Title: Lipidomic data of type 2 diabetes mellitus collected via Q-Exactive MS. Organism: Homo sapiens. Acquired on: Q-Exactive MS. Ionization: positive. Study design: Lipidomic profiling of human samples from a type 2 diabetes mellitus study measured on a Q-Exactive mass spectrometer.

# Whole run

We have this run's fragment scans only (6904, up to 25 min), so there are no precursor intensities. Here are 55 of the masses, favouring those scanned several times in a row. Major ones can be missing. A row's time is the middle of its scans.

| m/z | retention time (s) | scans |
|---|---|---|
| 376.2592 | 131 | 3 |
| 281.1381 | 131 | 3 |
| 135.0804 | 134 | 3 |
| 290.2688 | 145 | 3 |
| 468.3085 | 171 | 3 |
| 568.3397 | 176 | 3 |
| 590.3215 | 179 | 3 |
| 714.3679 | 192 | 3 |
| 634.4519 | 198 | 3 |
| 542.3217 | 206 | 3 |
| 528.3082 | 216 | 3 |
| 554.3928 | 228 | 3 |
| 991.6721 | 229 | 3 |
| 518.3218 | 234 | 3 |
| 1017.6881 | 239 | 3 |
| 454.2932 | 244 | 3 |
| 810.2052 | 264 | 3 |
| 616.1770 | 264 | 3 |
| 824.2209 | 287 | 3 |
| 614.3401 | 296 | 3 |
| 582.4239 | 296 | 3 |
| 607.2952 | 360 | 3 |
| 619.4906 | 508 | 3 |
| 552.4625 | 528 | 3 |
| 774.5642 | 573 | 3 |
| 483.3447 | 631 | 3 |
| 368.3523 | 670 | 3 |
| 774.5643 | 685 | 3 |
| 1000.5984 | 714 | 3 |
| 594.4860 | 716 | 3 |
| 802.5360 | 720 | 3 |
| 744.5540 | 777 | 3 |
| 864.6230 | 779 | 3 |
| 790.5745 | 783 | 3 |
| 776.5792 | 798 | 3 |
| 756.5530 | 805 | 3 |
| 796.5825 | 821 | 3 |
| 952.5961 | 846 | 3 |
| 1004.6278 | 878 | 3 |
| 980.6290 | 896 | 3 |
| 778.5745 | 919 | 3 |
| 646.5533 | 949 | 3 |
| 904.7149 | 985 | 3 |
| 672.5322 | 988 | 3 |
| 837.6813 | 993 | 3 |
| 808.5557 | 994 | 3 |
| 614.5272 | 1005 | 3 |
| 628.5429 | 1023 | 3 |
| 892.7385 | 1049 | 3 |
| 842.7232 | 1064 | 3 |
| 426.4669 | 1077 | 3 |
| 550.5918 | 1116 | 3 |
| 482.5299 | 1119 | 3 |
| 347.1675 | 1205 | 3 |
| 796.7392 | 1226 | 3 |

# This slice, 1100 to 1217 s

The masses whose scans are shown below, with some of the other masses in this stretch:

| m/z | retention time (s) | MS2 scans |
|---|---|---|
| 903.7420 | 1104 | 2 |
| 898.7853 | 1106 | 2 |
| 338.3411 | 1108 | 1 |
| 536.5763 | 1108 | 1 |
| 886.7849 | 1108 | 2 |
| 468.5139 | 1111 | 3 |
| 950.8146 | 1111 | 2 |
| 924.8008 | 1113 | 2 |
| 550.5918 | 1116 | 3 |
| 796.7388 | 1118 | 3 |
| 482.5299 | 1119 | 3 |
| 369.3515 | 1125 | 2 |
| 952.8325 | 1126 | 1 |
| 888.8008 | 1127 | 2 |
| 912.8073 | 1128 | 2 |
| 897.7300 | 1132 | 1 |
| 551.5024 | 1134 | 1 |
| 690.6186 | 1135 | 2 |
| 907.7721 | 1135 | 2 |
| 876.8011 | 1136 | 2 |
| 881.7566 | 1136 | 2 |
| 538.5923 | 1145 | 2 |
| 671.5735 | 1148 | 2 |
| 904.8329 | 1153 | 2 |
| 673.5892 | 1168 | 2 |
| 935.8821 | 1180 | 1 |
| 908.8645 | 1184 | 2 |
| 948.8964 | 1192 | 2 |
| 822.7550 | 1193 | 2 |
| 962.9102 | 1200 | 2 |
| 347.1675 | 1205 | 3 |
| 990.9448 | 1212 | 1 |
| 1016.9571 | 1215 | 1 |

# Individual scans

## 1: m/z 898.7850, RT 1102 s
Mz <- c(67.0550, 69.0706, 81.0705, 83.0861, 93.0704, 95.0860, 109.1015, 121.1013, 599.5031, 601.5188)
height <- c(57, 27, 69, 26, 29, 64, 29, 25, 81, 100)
Lipid: TG 54:5 (C57H100O6, [M+NH4]+). Sum composition; the individual chains are not resolved.
Peak formulas, by exact mass:
121.1013: C9H13+
109.1015: C8H13+
95.0860: C7H11+
93.0704: C7H9+
83.0861: C6H11+
81.0705: C6H9+
69.0706: C5H9+
67.0550: C5H7+

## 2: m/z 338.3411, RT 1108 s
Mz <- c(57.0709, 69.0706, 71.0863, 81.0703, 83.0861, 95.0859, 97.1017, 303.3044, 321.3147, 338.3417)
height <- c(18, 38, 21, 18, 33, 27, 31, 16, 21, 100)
A weak lead: FA 22:1 amide, C22H43NO, [M+H]+.
Peak formulas, by exact mass:
338.3417: precursor
97.1017: C7H13+
95.0859: C7H11+
83.0861: C6H11+
81.0703: C6H9+
71.0863: C5H11+
69.0706: C5H9+
57.0709: C4H9+

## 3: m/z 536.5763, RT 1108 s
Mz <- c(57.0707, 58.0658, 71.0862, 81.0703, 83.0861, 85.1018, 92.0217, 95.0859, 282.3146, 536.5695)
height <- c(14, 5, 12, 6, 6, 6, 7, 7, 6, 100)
By mass alone: 95.0859 C7H11+, 85.1018 C6H13+, 83.0861 C6H11+, 81.0703 C6H9+, 71.0862 C5H11+, 58.0658 C3H8N+. Formula: undetermined. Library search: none.

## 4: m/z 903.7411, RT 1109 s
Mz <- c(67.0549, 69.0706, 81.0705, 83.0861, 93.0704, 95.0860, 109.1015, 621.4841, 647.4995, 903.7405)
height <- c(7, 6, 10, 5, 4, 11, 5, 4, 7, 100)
Elutes with scan 1, and together they fit one molecule, C57H100O6, as [M+NH4]+ there and [M+Na]+ here. Going by this scan only: By mass alone: 109.1015 C8H13+, 95.0860 C7H11+, 93.0704 C7H9+, 83.0861 C6H11+, 81.0705 C6H9+, 69.0706 C5H9+, 67.0549 C5H7+. Formula: undetermined. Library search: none.

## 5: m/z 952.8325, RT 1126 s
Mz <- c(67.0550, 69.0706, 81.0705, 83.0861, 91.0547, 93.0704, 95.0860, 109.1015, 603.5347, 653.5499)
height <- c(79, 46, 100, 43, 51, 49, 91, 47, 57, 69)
Ion formula C59H111NNaO6+; adduct and structure open. This ion alone may not settle the call.
Peak formulas, by exact mass:
653.5499: C41H74NaO4+
109.1015: C8H13+
95.0860: C7H11+
93.0704: C7H9+
91.0547: C7H7+
83.0861: C6H11+
81.0705: C6H9+
69.0706: C5H9+
67.0550: C5H7+

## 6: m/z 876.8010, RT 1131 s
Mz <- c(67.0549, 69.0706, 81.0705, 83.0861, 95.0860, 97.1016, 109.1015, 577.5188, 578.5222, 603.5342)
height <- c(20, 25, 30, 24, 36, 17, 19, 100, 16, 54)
Level 3: TG 52:2 | C55H102O6 | [M+NH4]+.
Peak formulas, by exact mass:
109.1015: C8H13+
97.1016: C7H13+
95.0860: C7H11+
83.0861: C6H11+
81.0705: C6H9+
69.0706: C5H9+
67.0549: C5H7+

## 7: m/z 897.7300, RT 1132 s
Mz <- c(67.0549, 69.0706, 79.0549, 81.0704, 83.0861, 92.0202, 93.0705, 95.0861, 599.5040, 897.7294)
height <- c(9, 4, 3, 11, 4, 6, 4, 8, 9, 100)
Elutes with scan 6, and the two masses fit one molecule, C55H102O6, as [M+NH4]+ there and [M+K]+ here. That would make the ion C55H102KO6+.
Peak formulas, by exact mass:
897.7294: precursor
599.5040: C39H67O4+
95.0861: C7H11+
93.0705: C7H9+
83.0861: C6H11+
81.0704: C6H9+
79.0549: C6H7+
69.0706: C5H9+
67.0549: C5H7+

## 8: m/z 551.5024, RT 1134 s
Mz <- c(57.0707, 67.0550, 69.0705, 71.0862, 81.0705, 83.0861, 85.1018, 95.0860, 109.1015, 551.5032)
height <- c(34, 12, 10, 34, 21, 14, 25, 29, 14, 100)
Ion formula C35H67O4+; adduct and structure open.
Peak formulas, by exact mass:
551.5032: precursor
109.1015: C8H13+
95.0860: C7H11+
85.1018: C6H13+
83.0861: C6H11+
81.0705: C6H9+
71.0862: C5H11+
69.0705: C5H9+
67.0550: C5H7+
57.0707: C4H9+

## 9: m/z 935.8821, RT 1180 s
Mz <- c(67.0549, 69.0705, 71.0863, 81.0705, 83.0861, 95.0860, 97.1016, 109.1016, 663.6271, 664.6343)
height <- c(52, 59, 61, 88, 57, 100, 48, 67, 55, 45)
Ion formula probably C59H116NO6+.

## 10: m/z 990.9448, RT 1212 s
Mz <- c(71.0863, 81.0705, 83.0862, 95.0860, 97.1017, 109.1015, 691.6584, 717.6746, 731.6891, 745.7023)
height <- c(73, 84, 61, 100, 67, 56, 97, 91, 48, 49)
Ion formula C63H124NO6+; adduct and structure open. Likely class: Glycerolipids.
Peak formulas, by exact mass:
109.1015: C8H13+
97.1017: C7H13+
95.0860: C7H11+
83.0862: C6H11+
81.0705: C6H9+
71.0863: C5H11+

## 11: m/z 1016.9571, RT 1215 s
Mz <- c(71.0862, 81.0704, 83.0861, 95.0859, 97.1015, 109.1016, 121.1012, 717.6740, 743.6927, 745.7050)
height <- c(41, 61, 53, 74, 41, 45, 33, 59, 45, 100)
Lipid: TG 62:2 (C65H122O6, [M+NH4]+).
Peak formulas, by exact mass:
743.6927: C49H91O4+
121.1012: C9H13+
109.1016: C8H13+
97.1015: C7H13+
95.0859: C7H11+
83.0861: C6H11+
81.0704: C6H9+
71.0862: C5H11+

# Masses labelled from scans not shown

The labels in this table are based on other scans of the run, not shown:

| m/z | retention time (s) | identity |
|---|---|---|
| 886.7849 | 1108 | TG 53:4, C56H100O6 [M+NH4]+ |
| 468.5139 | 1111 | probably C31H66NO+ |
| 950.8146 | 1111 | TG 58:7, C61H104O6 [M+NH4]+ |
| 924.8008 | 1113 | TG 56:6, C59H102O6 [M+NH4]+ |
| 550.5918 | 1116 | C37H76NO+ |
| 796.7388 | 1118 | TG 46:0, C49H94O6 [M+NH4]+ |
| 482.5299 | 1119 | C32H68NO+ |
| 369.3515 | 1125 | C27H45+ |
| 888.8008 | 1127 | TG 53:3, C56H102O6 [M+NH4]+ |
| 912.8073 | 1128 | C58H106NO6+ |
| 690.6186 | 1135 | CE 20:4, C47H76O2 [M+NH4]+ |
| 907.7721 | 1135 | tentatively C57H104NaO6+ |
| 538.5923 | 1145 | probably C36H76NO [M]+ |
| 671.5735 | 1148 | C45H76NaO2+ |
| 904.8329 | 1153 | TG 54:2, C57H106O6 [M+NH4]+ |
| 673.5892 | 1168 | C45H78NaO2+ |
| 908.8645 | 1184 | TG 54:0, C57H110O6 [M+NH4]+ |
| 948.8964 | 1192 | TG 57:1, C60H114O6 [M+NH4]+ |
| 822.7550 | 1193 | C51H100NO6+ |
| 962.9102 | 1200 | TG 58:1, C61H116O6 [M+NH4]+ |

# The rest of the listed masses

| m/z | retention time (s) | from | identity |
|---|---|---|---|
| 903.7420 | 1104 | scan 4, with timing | probably [M+Na]+ of the molecule that gives 898.7853 (TG 54:5) |
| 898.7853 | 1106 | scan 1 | TG 54:5, C57H100O6 [M+NH4]+ |
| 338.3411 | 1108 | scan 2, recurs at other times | tentatively FA 22:1 amide, C22H43NO [M+H]+, usually a lab contaminant (perhaps background, or a peak's tail) |
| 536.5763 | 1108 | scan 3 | no label |
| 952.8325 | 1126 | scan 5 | probably C59H111NNaO6+ |
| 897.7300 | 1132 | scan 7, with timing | probably [M+K]+ of the molecule that gives 876.8011 (TG 52:2) |
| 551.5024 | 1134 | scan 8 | C35H67O4+ |
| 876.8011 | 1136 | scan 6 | TG 52:2, C55H102O6 [M+NH4]+ |
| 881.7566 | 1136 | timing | probably [M+Na]+ of the molecule that gives 876.8011 (TG 52:2) |
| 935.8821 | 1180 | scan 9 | perhaps an isotope peak of C59H116NO6+ |
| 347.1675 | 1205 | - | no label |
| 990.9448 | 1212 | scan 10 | C63H124NO6+ |
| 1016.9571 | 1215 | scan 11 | TG 62:2, C65H122O6 [M+NH4]+ |

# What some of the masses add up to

- At 1106 s, 2 masses probably come from one molecule, TG 54:5 (C57H100O6): 898.7853 [M+NH4]+ and 903.7420 [M+Na]+.
- At 1136 s, 3 masses probably come from one molecule, TG 52:2 (C55H102O6): 876.8011 [M+NH4]+, 881.7566 [M+Na]+ and 897.7300 [M+K]+.